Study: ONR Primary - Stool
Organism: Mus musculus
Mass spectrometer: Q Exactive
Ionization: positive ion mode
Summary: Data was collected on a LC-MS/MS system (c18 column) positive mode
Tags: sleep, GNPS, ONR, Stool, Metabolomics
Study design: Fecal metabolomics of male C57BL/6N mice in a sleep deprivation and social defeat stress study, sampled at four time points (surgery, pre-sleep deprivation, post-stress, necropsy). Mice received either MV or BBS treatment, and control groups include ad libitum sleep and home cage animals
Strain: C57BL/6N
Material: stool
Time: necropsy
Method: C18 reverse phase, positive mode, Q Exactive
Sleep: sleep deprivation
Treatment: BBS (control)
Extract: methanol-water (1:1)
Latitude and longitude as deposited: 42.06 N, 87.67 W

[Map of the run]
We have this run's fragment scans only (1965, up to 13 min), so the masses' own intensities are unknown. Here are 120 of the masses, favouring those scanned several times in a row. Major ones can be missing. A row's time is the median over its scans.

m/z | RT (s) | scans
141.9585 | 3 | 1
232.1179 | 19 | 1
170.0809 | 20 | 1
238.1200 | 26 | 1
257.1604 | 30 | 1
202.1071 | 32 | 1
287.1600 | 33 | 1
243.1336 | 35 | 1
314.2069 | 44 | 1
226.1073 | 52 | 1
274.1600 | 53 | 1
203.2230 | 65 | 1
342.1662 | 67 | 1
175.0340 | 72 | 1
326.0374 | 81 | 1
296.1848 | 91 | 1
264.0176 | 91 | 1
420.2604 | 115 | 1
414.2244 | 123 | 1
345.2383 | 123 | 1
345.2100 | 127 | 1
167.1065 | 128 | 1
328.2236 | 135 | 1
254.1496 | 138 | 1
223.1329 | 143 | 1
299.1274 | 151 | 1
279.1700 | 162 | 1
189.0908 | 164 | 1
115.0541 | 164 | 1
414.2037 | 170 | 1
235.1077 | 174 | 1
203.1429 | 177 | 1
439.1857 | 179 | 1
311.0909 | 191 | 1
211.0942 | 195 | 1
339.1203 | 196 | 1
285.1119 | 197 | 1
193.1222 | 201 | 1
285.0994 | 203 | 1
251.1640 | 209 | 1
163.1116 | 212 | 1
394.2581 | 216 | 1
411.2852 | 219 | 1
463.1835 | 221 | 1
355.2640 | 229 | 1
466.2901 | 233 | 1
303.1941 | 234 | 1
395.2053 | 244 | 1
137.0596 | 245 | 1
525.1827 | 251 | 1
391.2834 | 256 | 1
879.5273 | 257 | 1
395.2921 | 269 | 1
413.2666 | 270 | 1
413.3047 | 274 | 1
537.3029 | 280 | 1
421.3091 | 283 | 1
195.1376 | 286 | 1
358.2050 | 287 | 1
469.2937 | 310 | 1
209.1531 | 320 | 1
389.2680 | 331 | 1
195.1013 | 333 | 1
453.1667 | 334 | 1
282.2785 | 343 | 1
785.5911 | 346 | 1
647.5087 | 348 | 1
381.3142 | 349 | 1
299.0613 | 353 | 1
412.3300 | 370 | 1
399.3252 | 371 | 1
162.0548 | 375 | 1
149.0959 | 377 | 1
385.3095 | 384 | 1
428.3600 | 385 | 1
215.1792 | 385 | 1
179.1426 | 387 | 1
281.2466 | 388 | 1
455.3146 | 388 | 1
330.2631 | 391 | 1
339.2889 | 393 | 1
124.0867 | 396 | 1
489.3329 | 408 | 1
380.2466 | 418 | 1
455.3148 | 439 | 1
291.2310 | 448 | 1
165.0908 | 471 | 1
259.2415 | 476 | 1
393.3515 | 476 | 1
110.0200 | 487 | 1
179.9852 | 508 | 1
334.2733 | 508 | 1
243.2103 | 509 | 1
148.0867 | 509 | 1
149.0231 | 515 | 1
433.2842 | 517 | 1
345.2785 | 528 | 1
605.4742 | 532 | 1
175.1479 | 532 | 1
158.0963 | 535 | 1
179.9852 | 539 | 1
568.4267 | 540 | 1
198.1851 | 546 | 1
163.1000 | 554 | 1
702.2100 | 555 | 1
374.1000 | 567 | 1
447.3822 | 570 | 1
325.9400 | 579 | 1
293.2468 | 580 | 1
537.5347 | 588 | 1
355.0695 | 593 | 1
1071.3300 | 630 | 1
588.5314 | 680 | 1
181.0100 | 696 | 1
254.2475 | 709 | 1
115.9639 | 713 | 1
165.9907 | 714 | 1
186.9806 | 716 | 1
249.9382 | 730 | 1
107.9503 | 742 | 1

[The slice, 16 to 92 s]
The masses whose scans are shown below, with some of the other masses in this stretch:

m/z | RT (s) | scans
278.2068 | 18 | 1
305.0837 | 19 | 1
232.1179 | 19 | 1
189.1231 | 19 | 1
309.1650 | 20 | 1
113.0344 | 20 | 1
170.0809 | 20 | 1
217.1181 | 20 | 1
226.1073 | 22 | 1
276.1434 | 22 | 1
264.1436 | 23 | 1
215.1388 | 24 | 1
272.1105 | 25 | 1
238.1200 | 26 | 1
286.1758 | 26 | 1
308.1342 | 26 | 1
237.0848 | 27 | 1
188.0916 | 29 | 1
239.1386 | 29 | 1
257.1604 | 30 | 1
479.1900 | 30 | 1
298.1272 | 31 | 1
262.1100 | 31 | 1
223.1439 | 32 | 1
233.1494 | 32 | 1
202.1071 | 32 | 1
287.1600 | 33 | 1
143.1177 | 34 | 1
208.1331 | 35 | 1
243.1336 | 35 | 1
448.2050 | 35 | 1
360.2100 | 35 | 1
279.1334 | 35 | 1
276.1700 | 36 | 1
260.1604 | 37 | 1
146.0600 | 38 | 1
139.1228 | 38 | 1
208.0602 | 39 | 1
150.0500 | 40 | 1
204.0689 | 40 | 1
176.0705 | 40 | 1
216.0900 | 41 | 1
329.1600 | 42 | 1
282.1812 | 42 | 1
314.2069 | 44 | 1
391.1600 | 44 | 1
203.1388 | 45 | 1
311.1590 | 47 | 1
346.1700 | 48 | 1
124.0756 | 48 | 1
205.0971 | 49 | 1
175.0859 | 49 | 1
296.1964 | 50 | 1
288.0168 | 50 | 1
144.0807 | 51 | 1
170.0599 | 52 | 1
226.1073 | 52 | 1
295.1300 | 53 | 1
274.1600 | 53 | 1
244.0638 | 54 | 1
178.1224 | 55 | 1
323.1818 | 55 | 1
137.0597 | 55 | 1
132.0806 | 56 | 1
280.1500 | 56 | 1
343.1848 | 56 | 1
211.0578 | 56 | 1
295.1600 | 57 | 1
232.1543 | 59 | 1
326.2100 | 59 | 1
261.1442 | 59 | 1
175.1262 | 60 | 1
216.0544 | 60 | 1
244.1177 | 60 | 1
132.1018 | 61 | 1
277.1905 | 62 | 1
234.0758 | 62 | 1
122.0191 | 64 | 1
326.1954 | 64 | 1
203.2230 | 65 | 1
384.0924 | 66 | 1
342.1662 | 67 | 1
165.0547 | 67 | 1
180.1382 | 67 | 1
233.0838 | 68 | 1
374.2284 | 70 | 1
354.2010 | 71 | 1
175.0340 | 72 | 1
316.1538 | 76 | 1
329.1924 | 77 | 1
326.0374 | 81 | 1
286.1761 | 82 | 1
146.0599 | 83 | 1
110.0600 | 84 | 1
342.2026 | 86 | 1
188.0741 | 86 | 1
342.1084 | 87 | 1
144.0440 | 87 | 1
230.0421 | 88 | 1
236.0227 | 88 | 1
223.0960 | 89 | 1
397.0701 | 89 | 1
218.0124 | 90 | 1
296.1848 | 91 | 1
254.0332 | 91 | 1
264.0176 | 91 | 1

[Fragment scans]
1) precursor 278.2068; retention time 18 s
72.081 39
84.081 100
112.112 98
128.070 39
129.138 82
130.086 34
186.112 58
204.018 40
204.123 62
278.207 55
Ion C12H28N3O4+, likely [M+H]+ of C12H27N3O4; structure open. (p = 0.72).
Fragment ions:
- 72.081 C4H10N+
- 84.081 C5H10N+
- 112.112 C7H14N+
- 128.070 C6H10NO2+
- 129.138 C7H17N2+
- 130.086 C6H12NO2+
- 186.112 C9H16NO3+
- 204.123 C9H18NO4+
- 278.207 C12H28N3O4+ precursor
Structure candidates for C12H27N3O4 [M+H]+, most likely first:
- NCCCNCCCCNCC(=O)C(O)C(O)CO (in silico), p=7%
- NCCCNCCCCNC(=O)CC(O)C(O)CO (in silico), p=5%
- something else, p=88%

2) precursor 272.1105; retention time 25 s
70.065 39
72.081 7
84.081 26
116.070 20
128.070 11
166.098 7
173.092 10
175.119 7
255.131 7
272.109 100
The ion is C10H19NNaO6+. Another ion of the same compound would help confirm this. (p = 0.93).
Fragment ions:
- 70.065 C4H8N+
- 72.081 C4H10N+
- 84.081 C5H10N+
- 116.070 C5H10NO2+
- 128.070 C6H10NO2+
- 272.109 C10H19NNaO6+ precursor

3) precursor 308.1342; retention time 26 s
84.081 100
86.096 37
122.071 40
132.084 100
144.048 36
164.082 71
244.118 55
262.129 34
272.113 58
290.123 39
Ion C12H22NO8+, likely [M+H]+ of C12H21NO8; structure open. (p = 0.92).
Fragment ions:
- 84.081 C5H10N+
- 86.096 C5H12N+
- 244.118 C11H18NO5+
- 262.129 C11H20NO6+
- 272.113 C12H18NO6+
- 290.123 C12H20NO7+

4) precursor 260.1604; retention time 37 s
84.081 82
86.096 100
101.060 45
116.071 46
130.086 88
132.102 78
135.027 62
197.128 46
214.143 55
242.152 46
Tentative composition C11H22N3O4+. (p = 0.80). Class: Carboxylic acids and derivatives.
Fragment ions:
- 84.081 C5H10N+
- 86.096 C5H12N+
- 101.060 C5H9O2+
- 116.071 C5H10NO2+
- 130.086 C6H12NO2+
- 132.102 C6H14NO2+
- 197.128 C10H17N2O2+
Structure candidates for C11H21N3O4 [M+H]+, most likely first:
- Gly-Ala-Ile, CCC(C)C(NC(=O)C(C)NC(=O)CN)C(=O)O, p=6%
- CC(=O)NC(C)C(=O)NC(CCCCN)C(=O)O (in silico), p=4%
- Gln-Leu, CC(C)CC(NC(=O)C(N)CCC(N)=O)C(=O)O, p=3%
- CC(C)CC(NC(=O)CCC(N)C(N)=O)C(=O)O (in silico), p=3%
- something else, p=84%

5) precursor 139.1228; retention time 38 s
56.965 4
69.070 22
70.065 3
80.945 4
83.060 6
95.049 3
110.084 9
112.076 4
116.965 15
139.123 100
The ion is C8H15N2+. Another ion of the same compound would help confirm this. (p = 0.92).
Fragment ions:
- 69.070 C5H9+
- 70.065 C4H8N+
- 83.060 C4H7N2+
- 139.123 C8H15N2+ precursor

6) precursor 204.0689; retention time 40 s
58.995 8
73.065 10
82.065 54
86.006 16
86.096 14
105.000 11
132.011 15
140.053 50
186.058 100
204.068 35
The ion is C8H14NO3S+. (p = 0.93). Class: Carboxylic acids and derivatives.
Fragment ions:
- 58.995 C2H3S+
- 73.065 C4H9O+
- 82.065 C5H8N+
- 86.006 C3H4NS+
- 86.096 C5H12N+
- 105.000 C3H5O2S+
- 132.011 C4H6NO2S+
- 140.053 C7H10NS+
- 186.058 C8H12NO2S+
- 204.068 C8H14NO3S+ precursor

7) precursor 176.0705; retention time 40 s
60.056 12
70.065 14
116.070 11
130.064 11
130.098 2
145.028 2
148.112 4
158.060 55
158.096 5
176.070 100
Ion C10H10NO2+, likely [M+H]+ of C10H9NO2; structure open. (p = 0.85).
Fragment ions:
- 130.064 C9H8N+
- 158.060 C10H8NO+
- 176.070 C10H10NO2+ precursor

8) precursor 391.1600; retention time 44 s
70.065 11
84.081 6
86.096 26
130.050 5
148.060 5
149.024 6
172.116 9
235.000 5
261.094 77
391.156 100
Fragments with one fitting formula: 130.050 C5H8NO3+, 86.096 C5H12N+, 84.081 C5H10N+, 70.065 C4H8N+.

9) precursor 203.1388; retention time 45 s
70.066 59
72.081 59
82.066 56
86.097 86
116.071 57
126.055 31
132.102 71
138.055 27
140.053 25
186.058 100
Tentative composition C9H19N2O3+. (p = 0.90). Class: Carboxylic acids and derivatives.
Fragment ions:
- 70.066 C4H8N+
- 72.081 C4H10N+
- 82.066 C5H8N+
- 86.097 C5H12N+
- 116.071 C5H10NO2+
- 126.055 C6H8NO2+
- 132.102 C6H14NO2+
Structure candidates for C9H18N2O3 [M+H]+, most likely first:
- Ala-Ile, CCC(C)C(NC(=O)C(C)N)C(=O)O, p=12%
- Ala-Leu, CC(C)CC(NC(=O)C(C)N)C(=O)O, p=9%
- something else, p=79%

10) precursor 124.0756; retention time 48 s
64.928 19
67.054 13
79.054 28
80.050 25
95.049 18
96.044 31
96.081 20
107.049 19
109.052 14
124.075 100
The ion is C7H10NO+. (p = 1.00).
Fragment ions:
- 67.054 C5H7+
- 79.054 C6H7+
- 80.050 C5H6N+
- 95.049 C6H7O+
- 96.044 C5H6NO+
- 96.081 C6H10N+
- 107.049 C7H7O+
- 109.052 C6H7NO+•
- 124.075 C7H10NO+ precursor

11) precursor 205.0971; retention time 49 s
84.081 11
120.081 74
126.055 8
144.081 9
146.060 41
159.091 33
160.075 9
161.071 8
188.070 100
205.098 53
The ion is C11H13N2O2+. (p = 1.00).
Fragment ions:
- 84.081 C5H10N+
- 120.081 C8H10N+
- 126.055 C6H8NO2+
- 144.081 C10H10N+
- 146.060 C9H8NO+
- 159.091 C10H11N2+
- 160.075 C10H10NO+
- 161.071 C9H9N2O+
- 188.070 C11H10NO2+
- 205.098 C11H13N2O2+ precursor
Structure candidates for C11H12N2O2 [M+H]+, most likely first:
- 3-(2,3-dihydroindol-1-yl)-3-oxopropanamide, NC(=O)CC(=O)N1CCc2ccccc21, p=16%
- something else, p=84%

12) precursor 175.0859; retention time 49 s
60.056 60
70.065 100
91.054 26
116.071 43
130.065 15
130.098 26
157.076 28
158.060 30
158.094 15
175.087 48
Tentative composition C10H11N2O+. This spectrum alone may not be enough to confirm it. (p = 0.77).
Fragment ions:
- 70.065 C4H8N+
- 91.054 C7H7+
- 130.065 C9H8N+
- 157.076 C10H9N2+
- 158.060 C10H8NO+
- 175.087 C10H11N2O+ precursor
Structure candidates for C10H10N2O [M+H]+, most likely first:
- 2-amino-1-(1H-indol-3-yl)ethanone, NCC(=O)c1c[nH]c2ccccc12, p=47%
- something else, p=53%

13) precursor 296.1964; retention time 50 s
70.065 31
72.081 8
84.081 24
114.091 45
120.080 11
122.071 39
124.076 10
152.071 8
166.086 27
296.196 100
Tentative composition C15H26N3O3+. Another ion of the same compound would help confirm this. (p = 0.83).
Fragment ions:
- 70.065 C4H8N+
- 72.081 C4H10N+
- 84.081 C5H10N+
- 114.091 C6H12NO+
- 120.080 C8H10N+
- 122.071 C6H8N3+
- 152.071 C8H10NO2+
- 166.086 C9H12NO2+
- 296.196 C15H26N3O3+ precursor

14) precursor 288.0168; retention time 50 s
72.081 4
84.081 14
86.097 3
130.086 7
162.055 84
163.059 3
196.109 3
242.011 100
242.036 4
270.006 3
Ion C10H10NO7S+, likely [M+H]+ of C10H9NO7S; structure open. (p = 0.97).
Fragment ions:
- 162.055 C9H8NO2+
- 242.011 C9H8NO5S+
Structure candidates for C10H9NO7S [M+H]+, most likely first:
- O=C(O)CC1C(=O)Nc2ccc(OS(=O)(=O)O)cc21 (in silico), p=14%
- something else, p=86%

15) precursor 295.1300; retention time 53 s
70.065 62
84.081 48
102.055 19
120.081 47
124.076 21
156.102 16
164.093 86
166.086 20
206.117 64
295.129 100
Fragments with one fitting formula: 156.102 C8H14NO2+, 124.076 C7H10NO+, 120.081 C8H10N+, 102.055 C4H8NO2+, 84.081 C5H10N+, 70.065 C4H8N+.

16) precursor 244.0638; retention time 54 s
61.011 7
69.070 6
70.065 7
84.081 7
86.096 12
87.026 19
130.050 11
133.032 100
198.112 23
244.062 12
Ion C10H14NO4S+, likely [M+H]+ of C10H13NO4S; structure open. A better scan would help confirm this. (p = 0.71).
Fragment ions:
- 61.011 C2H5S+
- 69.070 C5H9+
- 70.065 C4H8N+
- 84.081 C5H10N+
- 87.026 C4H7S+
- 130.050 C5H8NO3+
- 133.032 C5H9O2S+
- 244.062 C10H14NO4S+ precursor

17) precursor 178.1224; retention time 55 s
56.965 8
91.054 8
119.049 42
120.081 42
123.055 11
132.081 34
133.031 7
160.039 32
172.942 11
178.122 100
Ion C11H16NO+, likely [M+H]+ of C11H15NO; structure open. (p = 0.88).
Fragment ions:
- 91.054 C7H7+
- 119.049 C8H7O+
- 120.081 C8H10N+
- 132.081 C9H10N+
- 178.122 C11H16NO+ precursor

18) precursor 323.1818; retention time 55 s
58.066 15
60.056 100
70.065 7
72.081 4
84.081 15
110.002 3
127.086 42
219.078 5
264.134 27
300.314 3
Tentative composition C14H23N6O3+. (p = 0.58).
Fragment ions:
- 58.066 C3H8N+
- 70.065 C4H8N+
- 84.081 C5H10N+
- 127.086 C6H11N2O+
- 264.134 C13H18N3O3+

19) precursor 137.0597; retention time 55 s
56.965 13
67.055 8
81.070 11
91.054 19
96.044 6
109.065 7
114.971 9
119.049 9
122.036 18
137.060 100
Ion C8H9O2+, likely [M+H]+ of C8H8O2; structure open. (p = 0.73).
Fragment ions:
- 67.055 C5H7+
- 81.070 C6H9+
- 91.054 C7H7+
- 109.065 C7H9O+
- 119.049 C8H7O+
- 122.036 C7H6O2+•
- 137.060 C8H9O2+ precursor

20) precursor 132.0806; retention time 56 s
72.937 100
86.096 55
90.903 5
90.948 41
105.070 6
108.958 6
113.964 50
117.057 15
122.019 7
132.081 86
Tentative composition C9H10N+. Much of the strong signal is not assigned to this ion.

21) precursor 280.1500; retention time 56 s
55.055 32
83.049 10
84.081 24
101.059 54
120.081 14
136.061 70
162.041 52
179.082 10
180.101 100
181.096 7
Fragments with one fitting formula: 162.041 C6H4N5O+, 101.059 C5H9O2+, 84.081 C5H10N+, 83.049 C5H7O+, 55.055 C4H7+.

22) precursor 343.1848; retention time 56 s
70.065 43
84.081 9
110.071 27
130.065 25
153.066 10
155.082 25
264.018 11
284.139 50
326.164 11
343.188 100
Fragments with one fitting formula: 155.082 C7H11N2O2+, 153.066 C7H9N2O2+, 130.065 C9H8N+, 110.071 C5H8N3+, 84.081 C5H10N+, 70.065 C4H8N+.

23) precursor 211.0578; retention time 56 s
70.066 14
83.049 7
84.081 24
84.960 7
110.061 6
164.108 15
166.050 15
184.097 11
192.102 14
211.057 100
Fragments with one fitting formula: 83.049 C5H7O+.

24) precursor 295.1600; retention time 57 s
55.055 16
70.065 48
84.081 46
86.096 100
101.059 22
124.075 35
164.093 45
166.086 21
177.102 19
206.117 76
Fragments with one fitting formula: 124.075 C7H10NO+, 86.096 C5H12N+, 84.081 C5H10N+, 70.065 C4H8N+, 55.055 C4H7+.

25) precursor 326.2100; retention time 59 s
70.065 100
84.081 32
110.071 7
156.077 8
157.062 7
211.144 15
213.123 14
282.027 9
Tentative formulas, best first: C13H32N3O4S+ 0.55; C21H28NO2+ 0.15. If right, neutral C13H31N3O4S, [M+H]+. Under C13H32N3O4S+: fragments: 211.144 C11H19N2O2+, 157.062 C6H9N2O3+, 156.077 C6H10N3O2+, 110.071 C5H8N3+, 84.081 C5H10N+, 70.065 C4H8N+.

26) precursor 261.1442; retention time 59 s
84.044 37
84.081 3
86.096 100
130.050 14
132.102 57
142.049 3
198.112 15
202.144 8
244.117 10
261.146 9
[M+H]+, C11H20N2O5, C(CC(N)C(=O)O)C(=O)NC(CC(C)C)C(=O)O, gamma-Glutamylleucine [level 2] Regioisomers cannot be ruled out by MS2. Belongs to Carboxylic acids and derivatives.
Fragment ions:
- 84.044 C4H6NO+
- 86.096 C5H12N+
- 130.050 C5H8NO3+
- 132.102 C6H14NO2+
- 142.049 C6H8NO3+
- 198.112 C10H16NO3+
- 244.117 C11H18NO5+
- 261.146 C11H21N2O5+ precursor

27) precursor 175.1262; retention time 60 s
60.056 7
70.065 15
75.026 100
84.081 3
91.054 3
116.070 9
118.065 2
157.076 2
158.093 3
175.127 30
Tentative composition C8H19N2S+. (p = 0.72).
Fragment ions:
- 70.065 C4H8N+
- 75.026 C3H7S+
- 175.127 C8H19N2S+ precursor

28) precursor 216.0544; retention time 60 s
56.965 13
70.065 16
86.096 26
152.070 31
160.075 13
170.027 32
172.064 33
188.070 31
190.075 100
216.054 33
Losses from the precursor: CO2 to 172.064. Fragments with one fitting formula: 152.070 C8H10NO2+, 70.065 C4H8N+.

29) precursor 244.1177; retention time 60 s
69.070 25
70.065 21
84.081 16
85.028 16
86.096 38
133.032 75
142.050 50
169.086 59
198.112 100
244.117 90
Appears at about the same time as scan 26, and the two masses fit one molecule, C11H20N2O5, as [M+H]+ there and [M+H-NH3]+ here. That would make the ion C11H18NO5+.
Fragment ions:
- 69.070 C5H9+
- 70.065 C4H8N+
- 84.081 C5H10N+
- 85.028 C4H5O2+
- 86.096 C5H12N+
- 142.050 C6H8NO3+
- 169.086 C9H13O3+
- 198.112 C10H16NO3+
- 244.117 C11H18NO5+ precursor

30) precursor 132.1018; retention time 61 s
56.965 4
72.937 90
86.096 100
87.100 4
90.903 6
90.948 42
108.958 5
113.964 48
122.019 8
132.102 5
Ion C6H14NO2+, likely [M+H]+ of C6H13NO2; structure open. Much of the strong signal is not assigned to this ion.

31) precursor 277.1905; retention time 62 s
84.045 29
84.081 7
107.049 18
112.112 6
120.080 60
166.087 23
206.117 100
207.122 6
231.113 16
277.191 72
Ion C16H25N2O2+, likely [M+H]+ of C16H24N2O2; structure open. (p = 0.90).
Fragment ions:
- 84.045 C4H6NO+
- 84.081 C5H10N+
- 107.049 C7H7O+
- 112.112 C7H14N+
- 120.080 C8H10N+
- 166.087 C9H12NO2+
- 206.117 C12H16NO2+
- 277.191 C16H25N2O2+ precursor
Structure candidates for C16H24N2O2 [M+H]+, most likely first:
- O=C(CCc1ccc(O)cc1)NCCCN1CCCC1 (in silico), p=18%
- something else, p=82%

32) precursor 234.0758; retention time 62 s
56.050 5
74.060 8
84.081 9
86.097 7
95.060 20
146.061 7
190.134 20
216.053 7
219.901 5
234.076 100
Fragments with one fitting formula: 95.060 C5H7N2+, 74.060 C3H8NO+, 56.050 C3H6N+.

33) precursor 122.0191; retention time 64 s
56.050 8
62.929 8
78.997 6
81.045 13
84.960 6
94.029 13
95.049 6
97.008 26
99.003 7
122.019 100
No annotation.

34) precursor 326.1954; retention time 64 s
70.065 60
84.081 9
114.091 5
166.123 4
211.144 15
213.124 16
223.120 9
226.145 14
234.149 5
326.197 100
Tentative formulas, best first: C17H28NO5+ 0.20. Fragments with one fitting formula: 166.123 C10H16NO+, 114.091 C6H12NO+, 84.081 C5H10N+, 70.065 C4H8N+.

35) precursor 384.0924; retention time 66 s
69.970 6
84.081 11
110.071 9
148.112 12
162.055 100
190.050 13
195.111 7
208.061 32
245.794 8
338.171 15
Ion C16H18NO10+, likely [M+H]+ of C16H17NO10; structure open. (p = 0.95). Class: Organooxygen compounds.
Fragment ions:
- 84.081 C5H10N+
- 148.112 C10H14N+
- 162.055 C9H8NO2+
- 190.050 C10H8NO3+
- 208.061 C10H10NO4+

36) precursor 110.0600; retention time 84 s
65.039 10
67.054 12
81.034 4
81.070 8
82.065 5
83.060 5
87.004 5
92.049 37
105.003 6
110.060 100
The ion is C6H8NO+. (p = 1.00).
Fragment ions:
- 65.039 C5H5+
- 67.054 C5H7+
- 81.034 C5H5O+
- 82.065 C5H8N+
- 92.049 C6H6N+
- 110.060 C6H8NO+ precursor

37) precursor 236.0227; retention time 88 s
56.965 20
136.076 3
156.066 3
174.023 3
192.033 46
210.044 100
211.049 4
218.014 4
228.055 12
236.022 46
Reads as calcium adduct ion (CaC9H10NO4+). (p = 0.58)

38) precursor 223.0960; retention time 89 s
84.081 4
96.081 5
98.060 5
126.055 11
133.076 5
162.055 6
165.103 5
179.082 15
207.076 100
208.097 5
Tentative composition C12H15O4+. Another ion of the same compound would help confirm this. Much of the strong signal is not assigned to this ion.

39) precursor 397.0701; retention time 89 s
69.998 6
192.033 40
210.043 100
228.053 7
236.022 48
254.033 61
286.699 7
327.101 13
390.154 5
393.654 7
Tentative formulas, best first: C16H17N2O8S+ 0.12.

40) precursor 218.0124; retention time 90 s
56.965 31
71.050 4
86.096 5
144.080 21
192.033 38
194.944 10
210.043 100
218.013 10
Unassigned.

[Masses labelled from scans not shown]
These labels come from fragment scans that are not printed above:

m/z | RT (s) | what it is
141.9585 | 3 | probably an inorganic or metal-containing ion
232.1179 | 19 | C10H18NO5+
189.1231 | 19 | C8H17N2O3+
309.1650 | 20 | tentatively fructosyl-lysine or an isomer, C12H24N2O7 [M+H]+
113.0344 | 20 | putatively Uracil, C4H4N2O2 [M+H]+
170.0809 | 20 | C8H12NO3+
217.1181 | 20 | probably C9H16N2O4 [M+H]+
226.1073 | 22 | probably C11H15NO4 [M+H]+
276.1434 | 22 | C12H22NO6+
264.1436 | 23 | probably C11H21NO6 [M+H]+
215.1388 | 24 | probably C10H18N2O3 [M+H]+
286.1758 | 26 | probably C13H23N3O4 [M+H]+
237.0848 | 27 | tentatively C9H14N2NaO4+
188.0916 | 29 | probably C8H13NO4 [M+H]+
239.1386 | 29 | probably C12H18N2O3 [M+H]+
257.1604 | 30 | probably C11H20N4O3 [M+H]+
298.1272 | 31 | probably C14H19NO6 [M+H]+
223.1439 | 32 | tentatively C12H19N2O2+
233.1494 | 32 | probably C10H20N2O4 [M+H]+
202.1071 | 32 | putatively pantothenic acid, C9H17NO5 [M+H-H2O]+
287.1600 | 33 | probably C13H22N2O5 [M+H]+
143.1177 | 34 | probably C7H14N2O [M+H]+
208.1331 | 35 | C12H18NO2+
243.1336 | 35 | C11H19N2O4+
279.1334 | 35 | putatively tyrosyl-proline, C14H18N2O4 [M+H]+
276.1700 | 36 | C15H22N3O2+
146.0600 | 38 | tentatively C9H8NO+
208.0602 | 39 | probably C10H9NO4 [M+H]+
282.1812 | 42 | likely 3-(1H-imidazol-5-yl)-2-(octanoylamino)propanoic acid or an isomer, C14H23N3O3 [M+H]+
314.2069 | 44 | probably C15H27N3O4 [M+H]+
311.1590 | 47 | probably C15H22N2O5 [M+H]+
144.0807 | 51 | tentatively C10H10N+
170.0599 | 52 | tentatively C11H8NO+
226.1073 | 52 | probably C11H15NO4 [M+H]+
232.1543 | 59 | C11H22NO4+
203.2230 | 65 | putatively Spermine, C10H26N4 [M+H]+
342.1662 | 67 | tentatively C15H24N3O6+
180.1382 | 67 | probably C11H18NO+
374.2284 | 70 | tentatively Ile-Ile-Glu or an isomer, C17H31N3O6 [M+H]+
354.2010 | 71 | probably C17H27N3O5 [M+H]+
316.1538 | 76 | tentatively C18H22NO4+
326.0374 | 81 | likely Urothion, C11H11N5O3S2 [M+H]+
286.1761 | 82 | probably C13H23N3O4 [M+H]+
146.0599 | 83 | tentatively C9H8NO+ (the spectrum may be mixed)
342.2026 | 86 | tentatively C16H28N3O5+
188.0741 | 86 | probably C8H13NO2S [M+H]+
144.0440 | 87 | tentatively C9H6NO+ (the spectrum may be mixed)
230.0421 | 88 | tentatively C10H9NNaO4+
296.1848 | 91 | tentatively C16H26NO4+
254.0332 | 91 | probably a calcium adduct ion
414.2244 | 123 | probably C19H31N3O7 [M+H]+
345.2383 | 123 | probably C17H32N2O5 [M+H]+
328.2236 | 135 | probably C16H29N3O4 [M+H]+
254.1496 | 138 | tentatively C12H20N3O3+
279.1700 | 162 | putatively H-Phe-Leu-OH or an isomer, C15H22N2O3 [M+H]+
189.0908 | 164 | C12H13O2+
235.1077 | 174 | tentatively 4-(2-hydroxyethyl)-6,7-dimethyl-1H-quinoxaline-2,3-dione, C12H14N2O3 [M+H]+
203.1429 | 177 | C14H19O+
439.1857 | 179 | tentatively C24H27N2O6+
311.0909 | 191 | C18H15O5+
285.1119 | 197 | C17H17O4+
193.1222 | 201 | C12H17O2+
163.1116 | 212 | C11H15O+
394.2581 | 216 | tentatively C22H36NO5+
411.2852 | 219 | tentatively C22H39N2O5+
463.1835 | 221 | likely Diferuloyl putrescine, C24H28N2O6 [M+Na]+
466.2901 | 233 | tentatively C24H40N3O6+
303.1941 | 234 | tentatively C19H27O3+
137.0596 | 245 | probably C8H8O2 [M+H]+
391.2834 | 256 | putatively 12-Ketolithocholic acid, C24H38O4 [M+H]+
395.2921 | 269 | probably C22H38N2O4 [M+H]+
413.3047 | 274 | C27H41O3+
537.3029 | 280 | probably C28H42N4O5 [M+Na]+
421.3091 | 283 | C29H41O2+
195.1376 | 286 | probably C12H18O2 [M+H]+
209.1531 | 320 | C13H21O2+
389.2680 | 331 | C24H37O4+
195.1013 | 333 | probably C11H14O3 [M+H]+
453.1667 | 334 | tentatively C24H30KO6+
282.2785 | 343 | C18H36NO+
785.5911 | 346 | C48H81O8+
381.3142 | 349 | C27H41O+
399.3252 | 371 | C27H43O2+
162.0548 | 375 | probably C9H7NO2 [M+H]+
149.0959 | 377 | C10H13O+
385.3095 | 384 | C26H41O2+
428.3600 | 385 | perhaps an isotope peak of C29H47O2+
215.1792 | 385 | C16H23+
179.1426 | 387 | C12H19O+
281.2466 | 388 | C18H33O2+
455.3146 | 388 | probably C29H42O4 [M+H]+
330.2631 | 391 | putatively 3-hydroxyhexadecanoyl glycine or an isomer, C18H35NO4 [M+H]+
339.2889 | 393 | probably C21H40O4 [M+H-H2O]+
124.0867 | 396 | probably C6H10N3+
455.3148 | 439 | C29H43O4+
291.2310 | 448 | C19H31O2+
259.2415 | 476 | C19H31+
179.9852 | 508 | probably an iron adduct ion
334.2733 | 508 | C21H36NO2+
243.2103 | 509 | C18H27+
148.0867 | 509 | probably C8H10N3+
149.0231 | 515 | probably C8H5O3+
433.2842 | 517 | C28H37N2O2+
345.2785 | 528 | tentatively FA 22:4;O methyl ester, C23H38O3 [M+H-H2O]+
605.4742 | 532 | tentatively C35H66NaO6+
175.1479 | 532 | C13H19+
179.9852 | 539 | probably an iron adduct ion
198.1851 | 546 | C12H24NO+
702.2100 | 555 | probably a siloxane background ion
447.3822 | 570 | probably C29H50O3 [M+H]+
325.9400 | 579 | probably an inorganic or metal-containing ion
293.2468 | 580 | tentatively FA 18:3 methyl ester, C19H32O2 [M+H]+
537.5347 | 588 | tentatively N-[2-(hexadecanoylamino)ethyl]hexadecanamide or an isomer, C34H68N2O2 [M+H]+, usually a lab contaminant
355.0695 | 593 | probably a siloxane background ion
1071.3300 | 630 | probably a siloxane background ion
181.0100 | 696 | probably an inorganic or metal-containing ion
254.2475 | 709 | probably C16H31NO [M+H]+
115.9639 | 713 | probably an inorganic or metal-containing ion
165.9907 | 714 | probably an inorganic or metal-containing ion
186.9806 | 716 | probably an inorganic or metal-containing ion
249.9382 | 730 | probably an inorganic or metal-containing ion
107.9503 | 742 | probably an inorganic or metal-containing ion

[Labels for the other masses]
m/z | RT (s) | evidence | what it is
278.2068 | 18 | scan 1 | probably C12H27N3O4 [M+H]+
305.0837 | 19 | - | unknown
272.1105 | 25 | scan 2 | probably C10H19NNaO6+
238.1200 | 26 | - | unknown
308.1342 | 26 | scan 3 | probably C12H21NO8 [M+H]+
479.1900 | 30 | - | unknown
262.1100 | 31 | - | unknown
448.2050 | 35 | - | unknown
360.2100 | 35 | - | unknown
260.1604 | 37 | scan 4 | tentatively C11H22N3O4+
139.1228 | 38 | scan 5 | probably C8H15N2+
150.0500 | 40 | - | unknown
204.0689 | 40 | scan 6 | C8H14NO3S+
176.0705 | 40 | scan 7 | probably C10H9NO2 [M+H]+
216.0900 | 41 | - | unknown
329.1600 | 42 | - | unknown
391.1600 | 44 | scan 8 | unknown
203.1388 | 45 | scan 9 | tentatively C9H19N2O3+
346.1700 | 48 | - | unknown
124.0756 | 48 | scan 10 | C7H10NO+
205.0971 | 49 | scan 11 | C11H13N2O2+
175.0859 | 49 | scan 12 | tentatively C10H11N2O+
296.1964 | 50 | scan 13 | tentatively C15H26N3O3+
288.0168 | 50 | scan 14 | probably C10H9NO7S [M+H]+
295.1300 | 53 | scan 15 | unknown
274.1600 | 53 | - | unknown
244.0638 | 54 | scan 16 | probably C10H13NO4S [M+H]+
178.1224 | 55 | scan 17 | probably C11H15NO [M+H]+
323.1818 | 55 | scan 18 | tentatively C14H23N6O3+
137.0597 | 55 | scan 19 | probably C8H8O2 [M+H]+
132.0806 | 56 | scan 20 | tentatively C9H10N+ (the spectrum may be mixed)
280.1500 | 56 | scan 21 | unknown
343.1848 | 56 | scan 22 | unknown
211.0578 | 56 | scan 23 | unknown
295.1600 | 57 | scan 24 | unknown
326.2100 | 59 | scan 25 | unknown
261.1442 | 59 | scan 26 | putatively gamma-Glutamylleucine or an isomer, C11H20N2O5 [M+H]+
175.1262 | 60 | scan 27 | tentatively C8H19N2S+
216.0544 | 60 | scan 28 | unknown
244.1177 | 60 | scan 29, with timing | probably [M+H-NH3]+ of the molecule that gives 261.1442 (putatively gamma-Glutamylleucine or an isomer)
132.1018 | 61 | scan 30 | probably C6H13NO2 [M+H]+ (the spectrum may be mixed)
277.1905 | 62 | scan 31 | probably C16H24N2O2 [M+H]+
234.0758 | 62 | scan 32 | unknown
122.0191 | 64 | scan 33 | unknown
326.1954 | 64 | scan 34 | unknown
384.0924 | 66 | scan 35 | probably C16H17NO10 [M+H]+
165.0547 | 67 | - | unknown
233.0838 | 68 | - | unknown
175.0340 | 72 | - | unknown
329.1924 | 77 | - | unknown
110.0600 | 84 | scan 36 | C6H8NO+
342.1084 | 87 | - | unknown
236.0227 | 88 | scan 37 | probably a calcium adduct ion
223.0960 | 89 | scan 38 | tentatively C12H15O4+ (the spectrum may be mixed)
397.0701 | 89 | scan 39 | unknown
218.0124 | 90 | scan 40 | unknown
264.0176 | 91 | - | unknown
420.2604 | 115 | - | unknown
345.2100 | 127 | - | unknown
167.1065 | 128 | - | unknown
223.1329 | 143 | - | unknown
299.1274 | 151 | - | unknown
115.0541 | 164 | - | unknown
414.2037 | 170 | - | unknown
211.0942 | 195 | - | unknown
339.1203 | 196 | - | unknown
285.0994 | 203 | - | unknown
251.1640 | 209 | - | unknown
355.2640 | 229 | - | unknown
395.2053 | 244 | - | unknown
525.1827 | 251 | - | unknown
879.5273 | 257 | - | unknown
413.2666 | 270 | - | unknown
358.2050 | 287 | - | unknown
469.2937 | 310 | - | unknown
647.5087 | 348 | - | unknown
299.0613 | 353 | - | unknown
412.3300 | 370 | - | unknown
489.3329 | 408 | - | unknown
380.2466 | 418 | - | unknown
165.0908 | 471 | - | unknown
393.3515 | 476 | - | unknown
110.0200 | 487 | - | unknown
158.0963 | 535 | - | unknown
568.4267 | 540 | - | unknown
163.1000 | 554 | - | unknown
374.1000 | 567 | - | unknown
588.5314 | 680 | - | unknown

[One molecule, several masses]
- At 59 s, 2 masses probably come from one molecule, putatively gamma-Glutamylleucine or an isomer (C11H20N2O5): 261.1442 [M+H]+ and 244.1177 [M+H-NH3]+.